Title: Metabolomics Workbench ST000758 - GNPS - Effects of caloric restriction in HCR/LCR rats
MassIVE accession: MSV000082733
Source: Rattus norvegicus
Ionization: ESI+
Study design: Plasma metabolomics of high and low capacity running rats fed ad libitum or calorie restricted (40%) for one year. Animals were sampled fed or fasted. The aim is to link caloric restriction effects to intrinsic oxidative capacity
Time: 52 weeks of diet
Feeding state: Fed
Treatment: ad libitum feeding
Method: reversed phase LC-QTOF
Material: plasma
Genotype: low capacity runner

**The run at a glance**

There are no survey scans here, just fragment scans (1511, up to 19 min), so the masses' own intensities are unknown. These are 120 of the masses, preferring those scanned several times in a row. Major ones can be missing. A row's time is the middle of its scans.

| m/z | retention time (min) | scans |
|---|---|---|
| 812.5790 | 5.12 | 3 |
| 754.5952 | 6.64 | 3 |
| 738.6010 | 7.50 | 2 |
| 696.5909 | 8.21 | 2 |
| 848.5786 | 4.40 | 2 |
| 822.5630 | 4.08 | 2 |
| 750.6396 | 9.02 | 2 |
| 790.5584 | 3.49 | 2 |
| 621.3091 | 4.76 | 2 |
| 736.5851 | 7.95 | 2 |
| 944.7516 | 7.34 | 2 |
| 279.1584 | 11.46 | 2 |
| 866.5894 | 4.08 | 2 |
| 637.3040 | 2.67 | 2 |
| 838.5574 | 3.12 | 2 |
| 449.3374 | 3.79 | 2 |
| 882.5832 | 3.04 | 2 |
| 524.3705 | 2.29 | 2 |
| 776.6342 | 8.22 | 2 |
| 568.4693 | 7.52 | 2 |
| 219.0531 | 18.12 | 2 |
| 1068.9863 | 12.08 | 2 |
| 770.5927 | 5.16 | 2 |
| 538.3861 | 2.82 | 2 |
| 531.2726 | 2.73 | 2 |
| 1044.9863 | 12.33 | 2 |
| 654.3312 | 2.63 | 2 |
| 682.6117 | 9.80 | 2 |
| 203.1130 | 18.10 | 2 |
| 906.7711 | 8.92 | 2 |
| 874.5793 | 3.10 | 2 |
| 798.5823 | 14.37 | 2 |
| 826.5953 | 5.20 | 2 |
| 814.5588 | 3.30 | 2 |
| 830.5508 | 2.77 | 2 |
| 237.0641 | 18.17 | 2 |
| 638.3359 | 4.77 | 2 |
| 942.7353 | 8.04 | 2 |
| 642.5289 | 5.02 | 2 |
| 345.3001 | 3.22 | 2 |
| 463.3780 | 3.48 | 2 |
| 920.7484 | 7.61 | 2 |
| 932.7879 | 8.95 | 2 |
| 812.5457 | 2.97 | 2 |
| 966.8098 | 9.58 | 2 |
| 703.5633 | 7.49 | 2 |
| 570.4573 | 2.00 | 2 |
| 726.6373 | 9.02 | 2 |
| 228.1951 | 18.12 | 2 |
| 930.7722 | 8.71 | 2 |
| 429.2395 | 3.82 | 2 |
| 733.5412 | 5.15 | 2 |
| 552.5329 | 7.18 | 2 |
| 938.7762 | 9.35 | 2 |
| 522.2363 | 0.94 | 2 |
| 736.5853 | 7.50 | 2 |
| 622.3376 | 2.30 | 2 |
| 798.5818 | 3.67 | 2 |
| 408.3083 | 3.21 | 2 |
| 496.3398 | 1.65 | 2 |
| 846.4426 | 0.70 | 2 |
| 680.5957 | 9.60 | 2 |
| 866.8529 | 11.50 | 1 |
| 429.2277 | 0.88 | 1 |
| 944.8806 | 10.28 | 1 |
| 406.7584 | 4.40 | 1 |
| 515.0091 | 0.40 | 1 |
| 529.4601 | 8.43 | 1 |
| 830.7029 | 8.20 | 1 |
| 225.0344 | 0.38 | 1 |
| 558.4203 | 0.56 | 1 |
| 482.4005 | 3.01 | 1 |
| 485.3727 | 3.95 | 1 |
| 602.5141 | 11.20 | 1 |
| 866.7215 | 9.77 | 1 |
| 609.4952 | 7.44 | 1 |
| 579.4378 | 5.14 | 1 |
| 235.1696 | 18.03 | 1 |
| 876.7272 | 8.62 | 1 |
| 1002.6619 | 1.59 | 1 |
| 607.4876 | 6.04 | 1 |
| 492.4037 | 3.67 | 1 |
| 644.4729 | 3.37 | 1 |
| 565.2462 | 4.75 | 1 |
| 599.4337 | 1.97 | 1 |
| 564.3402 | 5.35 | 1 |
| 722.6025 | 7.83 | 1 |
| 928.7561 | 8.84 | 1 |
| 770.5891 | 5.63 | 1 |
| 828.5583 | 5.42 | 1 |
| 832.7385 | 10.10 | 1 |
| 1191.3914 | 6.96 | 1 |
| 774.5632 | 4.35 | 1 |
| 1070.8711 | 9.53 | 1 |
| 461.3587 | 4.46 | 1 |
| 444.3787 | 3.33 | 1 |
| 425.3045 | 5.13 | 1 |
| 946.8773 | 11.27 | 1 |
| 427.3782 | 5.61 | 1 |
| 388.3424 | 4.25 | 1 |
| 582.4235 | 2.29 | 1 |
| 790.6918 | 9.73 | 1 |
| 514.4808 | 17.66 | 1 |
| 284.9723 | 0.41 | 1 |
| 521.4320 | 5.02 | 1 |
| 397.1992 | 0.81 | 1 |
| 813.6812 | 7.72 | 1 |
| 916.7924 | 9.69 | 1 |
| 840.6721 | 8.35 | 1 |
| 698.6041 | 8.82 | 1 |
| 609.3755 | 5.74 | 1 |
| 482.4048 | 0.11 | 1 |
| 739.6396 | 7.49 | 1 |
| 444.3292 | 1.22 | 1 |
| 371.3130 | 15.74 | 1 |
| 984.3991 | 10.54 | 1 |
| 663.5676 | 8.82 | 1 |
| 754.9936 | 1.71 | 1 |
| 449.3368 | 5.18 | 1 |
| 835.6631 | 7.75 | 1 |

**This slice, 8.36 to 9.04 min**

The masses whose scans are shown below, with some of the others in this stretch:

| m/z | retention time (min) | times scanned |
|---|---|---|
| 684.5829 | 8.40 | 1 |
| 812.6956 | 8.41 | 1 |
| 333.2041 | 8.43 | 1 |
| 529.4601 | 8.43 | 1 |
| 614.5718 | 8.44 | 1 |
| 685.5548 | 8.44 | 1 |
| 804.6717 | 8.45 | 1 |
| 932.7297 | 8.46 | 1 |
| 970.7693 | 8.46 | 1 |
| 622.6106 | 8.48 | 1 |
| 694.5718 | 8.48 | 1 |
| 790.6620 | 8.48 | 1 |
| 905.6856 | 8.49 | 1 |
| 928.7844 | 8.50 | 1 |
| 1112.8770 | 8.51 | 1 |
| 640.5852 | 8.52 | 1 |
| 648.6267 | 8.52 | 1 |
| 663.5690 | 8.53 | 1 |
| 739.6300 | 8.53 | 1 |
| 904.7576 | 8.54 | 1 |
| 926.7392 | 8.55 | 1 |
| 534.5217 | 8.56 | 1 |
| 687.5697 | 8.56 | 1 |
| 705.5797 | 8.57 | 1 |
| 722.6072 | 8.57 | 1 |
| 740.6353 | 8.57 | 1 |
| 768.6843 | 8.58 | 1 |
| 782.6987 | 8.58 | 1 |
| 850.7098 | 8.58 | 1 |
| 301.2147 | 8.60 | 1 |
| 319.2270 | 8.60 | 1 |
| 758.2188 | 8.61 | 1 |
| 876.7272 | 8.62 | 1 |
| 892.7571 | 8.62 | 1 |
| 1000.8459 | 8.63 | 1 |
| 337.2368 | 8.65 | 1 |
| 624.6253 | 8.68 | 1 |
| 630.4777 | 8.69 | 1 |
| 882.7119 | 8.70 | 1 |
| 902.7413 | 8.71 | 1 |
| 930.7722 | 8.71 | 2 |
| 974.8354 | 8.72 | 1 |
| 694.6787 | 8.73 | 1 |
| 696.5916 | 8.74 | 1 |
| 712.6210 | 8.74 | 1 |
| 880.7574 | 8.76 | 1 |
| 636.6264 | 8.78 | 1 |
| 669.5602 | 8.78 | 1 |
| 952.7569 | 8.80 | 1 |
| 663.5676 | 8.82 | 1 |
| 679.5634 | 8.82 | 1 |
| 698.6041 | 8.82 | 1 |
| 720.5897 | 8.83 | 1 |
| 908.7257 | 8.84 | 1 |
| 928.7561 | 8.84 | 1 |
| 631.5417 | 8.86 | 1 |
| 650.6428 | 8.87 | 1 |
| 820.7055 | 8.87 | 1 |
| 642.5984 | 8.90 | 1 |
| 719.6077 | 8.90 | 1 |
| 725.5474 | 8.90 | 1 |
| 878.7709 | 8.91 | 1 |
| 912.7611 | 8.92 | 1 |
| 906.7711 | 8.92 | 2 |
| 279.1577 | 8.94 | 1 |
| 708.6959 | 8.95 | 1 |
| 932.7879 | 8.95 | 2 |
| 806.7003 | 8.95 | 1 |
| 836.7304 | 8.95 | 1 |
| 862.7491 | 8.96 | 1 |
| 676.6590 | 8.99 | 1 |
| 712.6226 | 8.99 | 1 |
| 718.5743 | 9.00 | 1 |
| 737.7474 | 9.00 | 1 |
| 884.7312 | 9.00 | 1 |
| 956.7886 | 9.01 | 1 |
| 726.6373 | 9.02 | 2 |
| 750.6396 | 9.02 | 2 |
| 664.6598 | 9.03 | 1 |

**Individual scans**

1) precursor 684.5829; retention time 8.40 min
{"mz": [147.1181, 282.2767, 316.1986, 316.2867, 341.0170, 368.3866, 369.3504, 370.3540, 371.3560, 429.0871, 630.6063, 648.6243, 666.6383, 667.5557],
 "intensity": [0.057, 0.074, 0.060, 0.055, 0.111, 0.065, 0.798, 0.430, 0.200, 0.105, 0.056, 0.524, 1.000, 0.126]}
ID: Mass differences fit NH3 to 667.5557. By mass alone: 147.1181 C11H15+.

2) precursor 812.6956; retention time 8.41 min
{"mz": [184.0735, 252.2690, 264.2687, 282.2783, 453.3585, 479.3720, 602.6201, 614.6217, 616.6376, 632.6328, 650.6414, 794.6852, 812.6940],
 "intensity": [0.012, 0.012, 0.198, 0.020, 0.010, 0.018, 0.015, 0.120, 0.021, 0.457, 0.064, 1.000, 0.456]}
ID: Ion C48H94NO8+, likely [M+H]+ of C48H93NO8; structure open.
Peaks:
  264.2687: C18H34N+
  614.6217: C42H80NO+ loss of C6H14O7
  632.6328: C42H82NO2+ loss of C6H12O6
  650.6414: C42H84NO3+ loss of C6H10O5
  794.6852: C48H92NO7+ loss of H2O
  812.6940: C48H94NO8+ (precursor)

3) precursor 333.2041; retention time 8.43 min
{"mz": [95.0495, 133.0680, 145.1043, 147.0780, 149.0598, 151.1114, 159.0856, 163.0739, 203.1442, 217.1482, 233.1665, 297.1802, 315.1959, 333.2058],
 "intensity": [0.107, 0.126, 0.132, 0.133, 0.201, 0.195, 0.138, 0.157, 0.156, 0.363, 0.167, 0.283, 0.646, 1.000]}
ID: Ion formula probably C20H29O4+.

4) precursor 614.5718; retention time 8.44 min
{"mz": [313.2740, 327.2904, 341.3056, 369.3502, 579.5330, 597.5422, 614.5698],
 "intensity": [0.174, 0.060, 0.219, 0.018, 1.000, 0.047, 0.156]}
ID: DG 34:0, C37H72O5, [M+NH4]+; diacylglycerol by its class-specific fragments.
Peaks:
  313.2740: C19H37O3+
  327.2904: C20H39O3+
  341.3056: C21H41O3+
  579.5330: C37H71O4+ loss of H2O + NH3
  597.5422: C37H73O5+ loss of NH3
  614.5698: C37H76NO5+ (precursor)

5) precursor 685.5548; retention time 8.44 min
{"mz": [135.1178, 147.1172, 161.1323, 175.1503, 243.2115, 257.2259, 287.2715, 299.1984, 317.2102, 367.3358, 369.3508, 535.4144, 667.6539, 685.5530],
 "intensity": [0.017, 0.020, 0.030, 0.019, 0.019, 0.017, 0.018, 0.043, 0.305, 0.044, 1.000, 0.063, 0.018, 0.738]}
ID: Ion formula probably C47H73O3+.
Structure candidates, most likely first:
  CCCCCC(O)C=CC1C(=O)C=CC1CC=CCCCC(=O)OC1CCC2(C)C(=CCC3C2CCC2(C)C(C(C)CCCC(C)C)CCC32)C1 as [M+H-H2O]+ (12%)
  CCCCCC=CC=C1C(=O)C=CC1CC=CCCCC(=O)OC1CCC2(C)C(=CCC3C2CCC2(C)C(C(C)CCCC(C)C)CCC32)C1 as [M+H]+ (in silico) (5%)
  CCCCCC(O)C=CC1C(O)CC(=O)C1CC=CCCCC(=O)OC1CCC2(C)C(=CCC3C2CCC2(C)C(C(C)CCCC(C)C)CCC32)C1 as [M+H-2H2O]+ (5%)
  something else (78%)
Peaks:
  317.2102: C20H29O3+
  367.3358: C27H43+
  369.3508: C27H45+
  535.4144: C36H55O3+ loss of C11H18
  685.5530: C47H73O3+ (precursor)

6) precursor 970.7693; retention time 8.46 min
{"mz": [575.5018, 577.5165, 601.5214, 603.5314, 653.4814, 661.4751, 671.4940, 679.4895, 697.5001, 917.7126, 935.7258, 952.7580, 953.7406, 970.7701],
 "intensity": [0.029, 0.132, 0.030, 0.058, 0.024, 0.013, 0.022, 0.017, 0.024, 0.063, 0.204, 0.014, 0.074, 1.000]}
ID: Ion formula probably C59H104NO9+.
Peaks:
  575.5018: C37H67O4+
  577.5165: C37H69O4+
  601.5214: C39H69O4+
  603.5314: C39H71O4+
  653.4814: C41H65O6+
  671.4940: C41H67O7+
  697.5001: C43H69O7+
  952.7580: C59H102NO8+ loss of H2O
  953.7406: C59H101O9+ loss of NH3
  970.7701: C59H104NO9+ (precursor)

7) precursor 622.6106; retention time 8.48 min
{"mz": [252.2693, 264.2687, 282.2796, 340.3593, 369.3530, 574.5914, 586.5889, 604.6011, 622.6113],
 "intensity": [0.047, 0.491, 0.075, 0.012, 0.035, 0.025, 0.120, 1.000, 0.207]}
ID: [M+H]+ of Cer 18:1;O2/22:0, C40H79NO3 (rule-based lipid annotation).
Peaks:
  252.2693: C17H34N+
  264.2687: C18H34N+
  282.2796: C18H36NO+
  586.5889: C40H76NO+ loss of 2 H2O
  604.6011: C40H78NO2+ loss of H2O
  622.6113: C40H80NO3+ (precursor)

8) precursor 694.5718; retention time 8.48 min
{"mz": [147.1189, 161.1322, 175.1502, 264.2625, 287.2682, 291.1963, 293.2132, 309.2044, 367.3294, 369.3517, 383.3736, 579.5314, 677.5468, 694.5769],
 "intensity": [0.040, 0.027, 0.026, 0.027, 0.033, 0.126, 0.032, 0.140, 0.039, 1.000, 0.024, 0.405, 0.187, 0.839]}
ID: Ion C45H76NO4+, likely [M+NH4]+ of C45H72O4; structure open.
Peaks:
  291.1963: C18H27O3+
  309.2044: C18H29O4+
  369.3517: C27H45+
  677.5468: C45H73O4+ loss of NH3
  694.5769: C45H76NO4+ (precursor)

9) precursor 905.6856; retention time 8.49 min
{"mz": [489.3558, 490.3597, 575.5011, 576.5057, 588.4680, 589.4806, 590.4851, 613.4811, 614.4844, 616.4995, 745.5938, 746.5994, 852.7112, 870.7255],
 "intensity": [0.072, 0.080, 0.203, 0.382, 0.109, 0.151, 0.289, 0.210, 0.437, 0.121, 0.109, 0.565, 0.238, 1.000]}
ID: Ion formula probably C55H94NaO8+. Another ion of the same compound would help confirm this.

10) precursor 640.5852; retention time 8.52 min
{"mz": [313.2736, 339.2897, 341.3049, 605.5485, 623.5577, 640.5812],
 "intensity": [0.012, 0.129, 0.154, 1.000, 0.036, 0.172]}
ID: Ion C39H78NO5+, likely [M+NH4]+ of C39H74O5; structure open. Class: Glycerolipids.
Peaks:
  339.2897: C21H39O3+
  341.3049: C21H41O3+
  605.5485: C39H73O4+ loss of H2O + NH3
  640.5812: C39H78NO5+ (precursor)

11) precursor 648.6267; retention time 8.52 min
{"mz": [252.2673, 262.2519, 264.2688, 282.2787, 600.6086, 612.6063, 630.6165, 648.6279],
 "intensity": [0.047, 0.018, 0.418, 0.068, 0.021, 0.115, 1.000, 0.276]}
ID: Level 3: Cer 18:1;O2/24:1 | C42H81NO3 | [M+H]+.
Peaks:
  252.2673: C17H34N+
  264.2688: C18H34N+
  282.2787: C18H36NO+
  612.6063: C42H78NO+ loss of 2 H2O
  630.6165: C42H80NO2+ loss of H2O
  648.6279: C42H82NO3+ (precursor)

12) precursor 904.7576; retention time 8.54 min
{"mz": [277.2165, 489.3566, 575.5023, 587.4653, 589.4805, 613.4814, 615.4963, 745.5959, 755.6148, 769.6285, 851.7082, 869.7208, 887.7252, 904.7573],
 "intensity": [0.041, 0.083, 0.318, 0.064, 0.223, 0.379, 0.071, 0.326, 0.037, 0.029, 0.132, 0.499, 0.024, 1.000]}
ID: Ion C55H102NO8+, likely [M+NH4]+ of C55H98O8; structure open. Class: Glycerolipids.
Peaks:
  277.2165: C18H29O2+
  489.3566: C30H49O5+
  575.5023: C37H67O4+
  587.4653: C37H63O5+
  589.4805: C37H65O5+
  615.4963: C39H67O5+
  745.5959: C46H81O7+ loss of C9H21NO
  851.7082: C55H95O6+ loss of 2 H2O + NH3
  869.7208: C55H97O7+ loss of H2O + NH3
  904.7573: C55H102NO8+ (precursor)

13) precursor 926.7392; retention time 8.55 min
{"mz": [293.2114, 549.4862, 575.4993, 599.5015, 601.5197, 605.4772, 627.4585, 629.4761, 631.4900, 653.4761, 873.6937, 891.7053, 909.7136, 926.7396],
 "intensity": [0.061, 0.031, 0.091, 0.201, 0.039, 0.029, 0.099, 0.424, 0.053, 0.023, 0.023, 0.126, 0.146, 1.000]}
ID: Ion formula C55H101NNaO8+; adduct and structure open. Another ion of the same compound would help confirm this.
Peaks:
  293.2114: C18H29O3+
  575.4993: C35H68NaO4+
  627.4585: C37H64NaO6+
  653.4761: C39H66NaO6+
  909.7136: C55H98NaO8+ loss of NH3
  926.7396: C55H101NNaO8+ (precursor)

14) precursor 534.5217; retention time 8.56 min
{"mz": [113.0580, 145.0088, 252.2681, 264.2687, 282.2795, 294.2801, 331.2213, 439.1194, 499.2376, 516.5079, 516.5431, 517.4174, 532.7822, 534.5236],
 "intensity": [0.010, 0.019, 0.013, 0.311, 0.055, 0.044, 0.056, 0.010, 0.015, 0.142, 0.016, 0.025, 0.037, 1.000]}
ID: The fragments point to ceramide: Cer 18:1;O2/17:0, C35H69NO3, [M+H-H2O]+.
Peaks:
  252.2681: C17H34N+
  264.2687: C18H34N+
  282.2795: C18H36NO+
  294.2801: C19H36NO+
  534.5236: C35H68NO2+ (precursor)

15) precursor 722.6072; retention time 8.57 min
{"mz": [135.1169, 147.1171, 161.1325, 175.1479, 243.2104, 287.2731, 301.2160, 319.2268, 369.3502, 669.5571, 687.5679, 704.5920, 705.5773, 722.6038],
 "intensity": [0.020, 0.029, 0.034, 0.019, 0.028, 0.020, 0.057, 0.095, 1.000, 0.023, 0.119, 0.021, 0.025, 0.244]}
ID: [M+NH4]+ of CE 20:4;O2, C47H76O4.
Peaks:
  301.2160: C20H29O2+
  319.2268: C20H31O3+
  369.3502: C27H45+
  687.5679: C47H75O3+ loss of H2O + NH3
  722.6038: C47H80NO4+ (precursor)

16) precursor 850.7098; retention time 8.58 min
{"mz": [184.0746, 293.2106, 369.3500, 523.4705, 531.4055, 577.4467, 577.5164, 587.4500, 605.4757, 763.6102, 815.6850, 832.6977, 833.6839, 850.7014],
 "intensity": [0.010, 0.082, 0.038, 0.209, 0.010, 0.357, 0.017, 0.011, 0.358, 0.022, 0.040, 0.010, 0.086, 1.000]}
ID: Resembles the [M+NH4]+ spectrum of TG 50:4;O2 (m/z 876.7287); the precursor differs by -C2H2. (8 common, 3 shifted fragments) That gives C51H92O8 ([M+NH4]+). The link is tentative.
Peaks:
  293.2106: C18H29O3+
  523.4705: C33H63O4+
  577.4467: C35H61O6+
  577.5164: C37H69O4+
  587.4500: C33H63O8+
  605.4757: C37H65O6+

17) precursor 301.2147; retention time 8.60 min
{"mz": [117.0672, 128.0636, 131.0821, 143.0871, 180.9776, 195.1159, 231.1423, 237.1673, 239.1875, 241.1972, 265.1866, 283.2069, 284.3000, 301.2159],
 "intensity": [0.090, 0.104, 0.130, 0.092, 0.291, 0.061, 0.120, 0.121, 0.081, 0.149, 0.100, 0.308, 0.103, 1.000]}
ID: Ion formula probably C20H29O2+.

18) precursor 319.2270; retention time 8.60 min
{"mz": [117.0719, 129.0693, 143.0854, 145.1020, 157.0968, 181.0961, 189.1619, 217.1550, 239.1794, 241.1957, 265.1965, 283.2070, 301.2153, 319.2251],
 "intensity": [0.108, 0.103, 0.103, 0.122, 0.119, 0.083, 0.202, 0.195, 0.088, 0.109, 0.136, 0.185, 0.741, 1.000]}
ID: Ion formula C20H31O3+; adduct and structure open.
Peaks:
  129.0693: C10H9+ loss of C10H22O3
  143.0854: C11H11+ loss of C9H20O3
  145.1020: C11H13+ loss of C9H18O3
  239.1794: C18H23+
  241.1957: C18H25+ loss of C2H6O3
  265.1965: C20H25+ loss of 3 H2O
  283.2070: C20H27O+ loss of 2 H2O
  301.2153: C20H29O2+ loss of H2O
  319.2251: C20H31O3+ (precursor)

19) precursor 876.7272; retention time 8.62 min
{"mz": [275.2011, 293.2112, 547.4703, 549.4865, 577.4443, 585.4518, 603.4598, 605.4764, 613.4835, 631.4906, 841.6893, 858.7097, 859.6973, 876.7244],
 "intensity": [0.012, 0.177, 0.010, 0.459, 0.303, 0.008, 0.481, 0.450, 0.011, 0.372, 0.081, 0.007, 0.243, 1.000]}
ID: Ion formula probably C53H98NO8+.
Peaks:
  293.2112: C18H29O3+
  549.4865: C35H65O4+
  577.4443: C35H61O6+
  603.4598: C37H63O6+
  605.4764: C37H65O6+
  631.4906: C39H67O6+
  841.6893: C53H93O7+ loss of H2O + NH3
  859.6973: C53H95O8+ loss of NH3
  876.7244: C53H98NO8+ (precursor)

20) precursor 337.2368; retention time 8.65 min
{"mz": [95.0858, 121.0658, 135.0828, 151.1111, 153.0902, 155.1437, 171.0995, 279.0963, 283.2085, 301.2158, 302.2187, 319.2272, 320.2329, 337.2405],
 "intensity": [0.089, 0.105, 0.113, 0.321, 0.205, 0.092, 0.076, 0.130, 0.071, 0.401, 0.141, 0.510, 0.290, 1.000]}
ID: Ion formula C20H33O4+; adduct and structure open.
Peaks:
  95.0858: C7H11+
  121.0658: C8H9O+
  151.1111: C10H15O+ loss of C10H18O3
  153.0902: C9H13O2+ loss of C11H20O2
  155.1437: C10H19O+ loss of C10H14O3
  301.2158: C20H29O2+ loss of 2 H2O
  319.2272: C20H31O3+ loss of H2O
  320.2329: C20H32O3+•
  337.2405: C20H33O4+ (precursor)

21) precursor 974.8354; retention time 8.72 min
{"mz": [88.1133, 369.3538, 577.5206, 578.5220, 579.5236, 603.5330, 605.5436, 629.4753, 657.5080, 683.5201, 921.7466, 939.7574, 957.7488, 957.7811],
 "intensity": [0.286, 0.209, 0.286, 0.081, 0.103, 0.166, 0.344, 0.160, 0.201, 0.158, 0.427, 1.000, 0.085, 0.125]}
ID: Ion formula probably C60H112NO8+.

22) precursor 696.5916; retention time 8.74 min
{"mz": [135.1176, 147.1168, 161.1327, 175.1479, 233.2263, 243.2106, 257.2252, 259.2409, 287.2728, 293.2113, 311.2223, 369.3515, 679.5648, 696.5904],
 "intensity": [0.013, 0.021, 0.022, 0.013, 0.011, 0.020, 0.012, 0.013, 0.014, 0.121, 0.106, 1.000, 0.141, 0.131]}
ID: Ion C45H78NO4+, likely [M+NH4]+ of C45H74O4; structure open.
Peaks:
  293.2113: C18H29O3+
  311.2223: C18H31O4+
  369.3515: C27H45+
  679.5648: C45H75O4+ loss of NH3
  696.5904: C45H78NO4+ (precursor)

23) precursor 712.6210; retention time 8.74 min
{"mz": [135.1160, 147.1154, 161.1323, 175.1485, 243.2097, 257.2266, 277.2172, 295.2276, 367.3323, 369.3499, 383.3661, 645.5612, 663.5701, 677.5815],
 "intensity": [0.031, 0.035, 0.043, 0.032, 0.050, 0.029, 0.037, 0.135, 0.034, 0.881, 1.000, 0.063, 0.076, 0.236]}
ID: Ion formula probably C46H82NO4+.
Structure candidates for C46H78O4 [M+NH4]+, most likely first:
  CCCCCCCCC=CCCCCCCCC(=O)OC(=O)OC1CCC2(C)C(=CCC3C2CCC2(C)C(C(C)CCCC(C)C)CCC32)C1 (26%)
  CCCCCC=CC=CC(CCCCCCCC(=O)OC1CCC2(C)C(=CCC3C2CCC2(C)C(C(C)CCC(C)C(C)C)CCC32)C1)OO (in silico) (4%)
  something else (70%)
Peaks:
  161.1323: C12H17+
  243.2097: C18H27+
  295.2276: C18H31O3+
  369.3499: C27H45+
  383.3661: C28H47+
  645.5612: C45H73O2+
  663.5701: C45H75O3+

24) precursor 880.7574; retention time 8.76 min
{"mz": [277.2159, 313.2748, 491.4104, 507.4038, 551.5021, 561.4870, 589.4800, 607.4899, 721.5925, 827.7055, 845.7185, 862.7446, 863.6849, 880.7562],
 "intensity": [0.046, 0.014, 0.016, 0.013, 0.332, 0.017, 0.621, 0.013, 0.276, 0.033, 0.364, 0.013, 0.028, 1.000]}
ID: Ion formula C53H102NO8+; adduct and structure open.

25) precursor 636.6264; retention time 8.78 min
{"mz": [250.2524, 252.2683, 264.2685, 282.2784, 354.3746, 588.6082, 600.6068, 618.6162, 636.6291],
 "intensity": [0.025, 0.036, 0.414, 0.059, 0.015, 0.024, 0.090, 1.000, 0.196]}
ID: Fragments are those of a ceramide. Mass fits Cer 18:1;O2/23:0, C41H81NO3, as [M+H]+.
Peaks:
  264.2685: C18H34N+
  282.2784: C18H36NO+
  600.6068: C41H78NO+ loss of 2 H2O
  618.6162: C41H80NO2+ loss of H2O
  636.6291: C41H82NO3+ (precursor)

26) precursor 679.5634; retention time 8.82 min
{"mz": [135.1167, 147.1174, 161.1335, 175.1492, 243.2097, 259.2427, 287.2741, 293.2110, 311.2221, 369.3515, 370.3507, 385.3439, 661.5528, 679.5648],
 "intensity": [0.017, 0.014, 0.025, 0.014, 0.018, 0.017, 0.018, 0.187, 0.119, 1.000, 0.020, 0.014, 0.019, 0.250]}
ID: Ion formula C45H75O4+; adduct and structure open.
Peaks:
  293.2110: C18H29O3+
  311.2221: C18H31O4+
  369.3515: C27H45+
  679.5648: C45H75O4+ (precursor)

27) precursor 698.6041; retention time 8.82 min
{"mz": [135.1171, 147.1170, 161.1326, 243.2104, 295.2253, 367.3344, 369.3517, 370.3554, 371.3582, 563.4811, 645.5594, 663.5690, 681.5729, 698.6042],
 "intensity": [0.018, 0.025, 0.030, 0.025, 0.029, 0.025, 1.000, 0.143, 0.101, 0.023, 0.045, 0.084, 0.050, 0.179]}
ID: Ion C45H80NO4+, likely [M+NH4]+ of C45H76O4; structure open.
Peaks:
  369.3517: C27H45+
  645.5594: C45H73O2+ loss of 2 H2O + NH3
  663.5690: C45H75O3+ loss of H2O + NH3
  698.6042: C45H80NO4+ (precursor)

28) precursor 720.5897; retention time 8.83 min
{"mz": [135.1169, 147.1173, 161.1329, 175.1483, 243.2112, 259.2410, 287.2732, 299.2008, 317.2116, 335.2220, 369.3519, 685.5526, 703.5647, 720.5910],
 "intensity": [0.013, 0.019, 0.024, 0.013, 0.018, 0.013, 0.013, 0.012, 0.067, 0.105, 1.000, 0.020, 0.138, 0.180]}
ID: Ion formula C45H79NNaO4+; adduct and structure open. Another ion of the same compound would help confirm this.
Peaks:
  317.2116: C20H29O3+
  703.5647: C45H76NaO4+ loss of NH3
  720.5910: C45H79NNaO4+ (precursor)

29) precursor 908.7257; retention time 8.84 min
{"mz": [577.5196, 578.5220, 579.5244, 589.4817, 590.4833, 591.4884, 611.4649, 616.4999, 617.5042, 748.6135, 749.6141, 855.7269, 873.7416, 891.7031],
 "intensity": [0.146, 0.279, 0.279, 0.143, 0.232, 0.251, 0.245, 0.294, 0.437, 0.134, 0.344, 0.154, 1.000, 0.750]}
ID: Ion formula probably C57H98NO7+. This scan alone may not settle the call.
Peaks:
  577.5196: C37H69O4+
  589.4817: C37H65O5+
  591.4884: C36H65NO5+•
  611.4649: C39H63O5+
  617.5042: C38H67NO5+•
  748.6135: C45H82NO7+ loss of C12H16
  749.6141: C49H81O5+ loss of C8H17NO2
  855.7269: C54H97NO6+•
  891.7031: C57H95O7+ loss of NH3

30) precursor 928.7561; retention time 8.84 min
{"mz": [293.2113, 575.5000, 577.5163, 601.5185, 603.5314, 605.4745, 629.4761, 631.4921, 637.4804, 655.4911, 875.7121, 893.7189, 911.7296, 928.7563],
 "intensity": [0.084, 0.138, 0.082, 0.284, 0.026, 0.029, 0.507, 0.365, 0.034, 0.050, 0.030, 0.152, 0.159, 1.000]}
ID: Ion formula C55H103NNaO8+; adduct and structure open. Another ion of the same compound would help confirm this.
Peaks:
  293.2113: C18H29O3+
  575.5000: C35H68NaO4+
  629.4761: C37H66NaO6+
  655.4911: C39H68NaO6+
  911.7296: C55H100NaO8+ loss of NH3
  928.7563: C55H103NNaO8+ (precursor)

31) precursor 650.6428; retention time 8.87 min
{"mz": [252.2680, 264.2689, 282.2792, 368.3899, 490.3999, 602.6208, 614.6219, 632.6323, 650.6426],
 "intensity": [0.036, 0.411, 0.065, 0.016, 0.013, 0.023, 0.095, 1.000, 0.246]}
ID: Lipid: Cer 18:1;O2/24:0 (C42H83NO3, [M+H]+).
Peaks:
  264.2689: C18H34N+
  282.2792: C18H36NO+
  614.6219: C42H80NO+ loss of 2 H2O
  632.6323: C42H82NO2+ loss of H2O
  650.6426: C42H84NO3+ (precursor)

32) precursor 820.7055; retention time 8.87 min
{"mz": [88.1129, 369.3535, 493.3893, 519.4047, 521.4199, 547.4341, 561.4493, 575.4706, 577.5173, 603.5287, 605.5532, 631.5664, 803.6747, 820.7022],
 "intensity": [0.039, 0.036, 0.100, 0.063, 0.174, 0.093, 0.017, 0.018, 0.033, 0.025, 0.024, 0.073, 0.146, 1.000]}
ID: Ion formula probably C50H94NO7+. This scan alone may not settle the call.
Peaks:
  369.3535: C27H45+
  493.3893: C30H53O5+
  519.4047: C32H55O5+
  521.4199: C32H57O5+
  547.4341: C34H59O5+
  561.4493: C35H61O5+
  575.4706: C36H63O5+
  577.5173: C37H69O4+
  605.5532: C39H73O4+
  631.5664: C41H75O4+ loss of C9H19NO3
  803.6747: C50H91O7+ loss of NH3
  820.7022: C50H94NO7+ (precursor)

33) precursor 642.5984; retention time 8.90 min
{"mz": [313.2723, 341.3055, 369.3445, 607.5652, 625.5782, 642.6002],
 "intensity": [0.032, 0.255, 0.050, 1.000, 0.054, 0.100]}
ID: diacylglycerol; DG 18:0_18:0; C39H76O5; [M+NH4]+.
Peaks:
  341.3055: C21H41O3+
  607.5652: C39H75O4+ loss of H2O + NH3
  625.5782: C39H77O5+ loss of NH3
  642.6002: C39H80NO5+ (precursor)

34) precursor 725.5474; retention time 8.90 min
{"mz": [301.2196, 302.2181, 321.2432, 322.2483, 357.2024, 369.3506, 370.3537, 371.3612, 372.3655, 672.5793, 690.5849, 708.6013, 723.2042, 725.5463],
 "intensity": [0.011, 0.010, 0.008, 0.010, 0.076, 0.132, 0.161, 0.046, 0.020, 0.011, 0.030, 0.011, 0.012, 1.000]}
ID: Ion formula C47H74NaO4+; adduct and structure open. Another ion of the same compound would help confirm this.

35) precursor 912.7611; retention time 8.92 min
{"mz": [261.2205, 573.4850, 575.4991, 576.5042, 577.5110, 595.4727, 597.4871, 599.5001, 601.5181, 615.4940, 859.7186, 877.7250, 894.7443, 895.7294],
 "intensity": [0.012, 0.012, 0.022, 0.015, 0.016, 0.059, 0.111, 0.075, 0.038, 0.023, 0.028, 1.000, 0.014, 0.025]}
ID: Ion formula probably C57H102NO7+.
Peaks:
  595.4727: C39H63O4+
  597.4871: C39H65O4+
  599.5001: C39H67O4+
  877.7250: C57H97O6+ loss of H2O + NH3

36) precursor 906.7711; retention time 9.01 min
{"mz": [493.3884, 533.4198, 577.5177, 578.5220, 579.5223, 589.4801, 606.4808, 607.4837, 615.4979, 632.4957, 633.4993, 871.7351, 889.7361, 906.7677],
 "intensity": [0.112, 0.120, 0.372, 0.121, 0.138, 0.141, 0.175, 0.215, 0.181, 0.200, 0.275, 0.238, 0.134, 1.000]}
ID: Mass differences fit H2O + NH3 to 871.7351.

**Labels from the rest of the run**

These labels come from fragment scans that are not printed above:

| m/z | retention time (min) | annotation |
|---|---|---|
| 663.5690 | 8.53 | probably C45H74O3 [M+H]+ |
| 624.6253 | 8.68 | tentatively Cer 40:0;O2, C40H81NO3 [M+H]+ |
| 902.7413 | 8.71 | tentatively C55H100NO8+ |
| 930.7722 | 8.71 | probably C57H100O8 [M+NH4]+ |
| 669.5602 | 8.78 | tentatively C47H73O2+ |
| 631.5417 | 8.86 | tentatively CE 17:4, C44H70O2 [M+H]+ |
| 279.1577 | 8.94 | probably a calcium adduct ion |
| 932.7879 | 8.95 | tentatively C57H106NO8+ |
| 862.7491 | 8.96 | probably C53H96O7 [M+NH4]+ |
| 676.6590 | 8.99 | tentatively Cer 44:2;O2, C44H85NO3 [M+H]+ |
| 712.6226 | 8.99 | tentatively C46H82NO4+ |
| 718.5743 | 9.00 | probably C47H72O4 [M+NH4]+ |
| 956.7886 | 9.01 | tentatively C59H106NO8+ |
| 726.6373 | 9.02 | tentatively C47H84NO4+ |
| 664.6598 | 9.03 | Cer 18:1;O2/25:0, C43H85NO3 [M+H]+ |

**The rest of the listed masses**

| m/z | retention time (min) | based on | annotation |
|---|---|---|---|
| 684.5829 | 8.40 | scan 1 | unassigned |
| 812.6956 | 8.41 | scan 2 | probably C48H93NO8 [M+H]+ |
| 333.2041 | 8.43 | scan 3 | tentatively C20H29O4+ |
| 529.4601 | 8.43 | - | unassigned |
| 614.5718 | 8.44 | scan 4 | DG 34:0, C37H72O5 [M+NH4]+ |
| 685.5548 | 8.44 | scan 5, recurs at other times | tentatively C47H73O3+ (perhaps background, or a peak's tail) |
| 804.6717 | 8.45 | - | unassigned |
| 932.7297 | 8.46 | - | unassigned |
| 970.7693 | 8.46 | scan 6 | tentatively C59H104NO9+ |
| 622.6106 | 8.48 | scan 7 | Cer 18:1;O2/22:0, C40H79NO3 [M+H]+ |
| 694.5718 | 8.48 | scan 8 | probably C45H72O4 [M+NH4]+ |
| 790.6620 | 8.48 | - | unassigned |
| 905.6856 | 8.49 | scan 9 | tentatively C55H94NaO8+ |
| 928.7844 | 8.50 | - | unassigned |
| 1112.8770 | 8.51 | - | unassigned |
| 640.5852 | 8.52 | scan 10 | probably C39H74O5 [M+NH4]+ |
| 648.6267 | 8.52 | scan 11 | Cer 18:1;O2/24:1, C42H81NO3 [M+H]+ |
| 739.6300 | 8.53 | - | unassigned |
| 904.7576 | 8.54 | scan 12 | probably C55H98O8 [M+NH4]+ |
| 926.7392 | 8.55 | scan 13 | probably C55H101NNaO8+ |
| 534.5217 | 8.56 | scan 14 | Cer 18:1;O2/17:0, C35H69NO3 [M+H-H2O]+ |
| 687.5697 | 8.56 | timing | probably [M+H-H2O]+ of the molecule that gives 722.6072 (CE 20:4;O2) |
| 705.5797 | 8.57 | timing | probably [M+H]+ of the molecule that gives 722.6072 (CE 20:4;O2) |
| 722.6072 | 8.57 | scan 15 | CE 20:4;O2, C47H76O4 [M+NH4]+ |
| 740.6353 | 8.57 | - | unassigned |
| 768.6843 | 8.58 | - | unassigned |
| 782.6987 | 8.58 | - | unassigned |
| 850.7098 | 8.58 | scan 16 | probably C51H92O8 [M+NH4]+ |
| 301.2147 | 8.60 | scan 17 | tentatively C20H29O2+ |
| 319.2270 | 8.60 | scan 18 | C20H31O3+ |
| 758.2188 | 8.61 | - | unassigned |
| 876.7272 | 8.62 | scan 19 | tentatively C53H98NO8+ |
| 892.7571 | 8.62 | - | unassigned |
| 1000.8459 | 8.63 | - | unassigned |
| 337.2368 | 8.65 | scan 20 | C20H33O4+ |
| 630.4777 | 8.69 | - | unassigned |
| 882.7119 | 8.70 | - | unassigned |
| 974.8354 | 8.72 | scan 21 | tentatively C60H112NO8+ |
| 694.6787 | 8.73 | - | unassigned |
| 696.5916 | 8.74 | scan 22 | probably C45H74O4 [M+NH4]+ |
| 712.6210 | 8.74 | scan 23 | tentatively C46H82NO4+ |
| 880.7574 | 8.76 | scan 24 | probably C53H102NO8+ |
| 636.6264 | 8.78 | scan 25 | Cer 18:1;O2/23:0, C41H81NO3 [M+H]+ |
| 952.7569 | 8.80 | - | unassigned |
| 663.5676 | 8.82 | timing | probably [M+H-H2O]+ of the molecule that gives 698.6041 (C45H76O4) |
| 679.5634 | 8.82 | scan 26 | C45H75O4+ |
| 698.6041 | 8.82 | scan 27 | probably C45H76O4 [M+NH4]+ |
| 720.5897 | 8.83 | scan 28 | probably C45H79NNaO4+ |
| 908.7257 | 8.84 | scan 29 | tentatively C57H98NO7+ |
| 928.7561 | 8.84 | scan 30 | probably C55H103NNaO8+ |
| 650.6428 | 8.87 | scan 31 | Cer 18:1;O2/24:0, C42H83NO3 [M+H]+ |
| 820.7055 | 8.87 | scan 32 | tentatively C50H94NO7+ |
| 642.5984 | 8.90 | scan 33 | DG 18:0_18:0, C39H76O5 [M+NH4]+ |
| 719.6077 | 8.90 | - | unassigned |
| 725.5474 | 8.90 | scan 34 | probably C47H74NaO4+ |
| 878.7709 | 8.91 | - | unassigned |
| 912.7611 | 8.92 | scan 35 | tentatively C57H102NO7+ |
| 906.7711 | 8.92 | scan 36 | unassigned |
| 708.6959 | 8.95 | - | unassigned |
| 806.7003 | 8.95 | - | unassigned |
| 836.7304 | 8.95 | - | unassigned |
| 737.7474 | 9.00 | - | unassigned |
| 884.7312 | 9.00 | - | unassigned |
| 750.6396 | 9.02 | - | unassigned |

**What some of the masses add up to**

- At 8.57 min, 3 masses probably come from one molecule, CE 20:4;O2 (C47H76O4): 722.6072 [M+NH4]+, 705.5797 [M+H]+ and 687.5697 [M+H-H2O]+.
- At 8.82 min, 2 masses probably come from one molecule, C45H76O4: 698.6041 [M+NH4]+ and 663.5676 [M+H-H2O]+.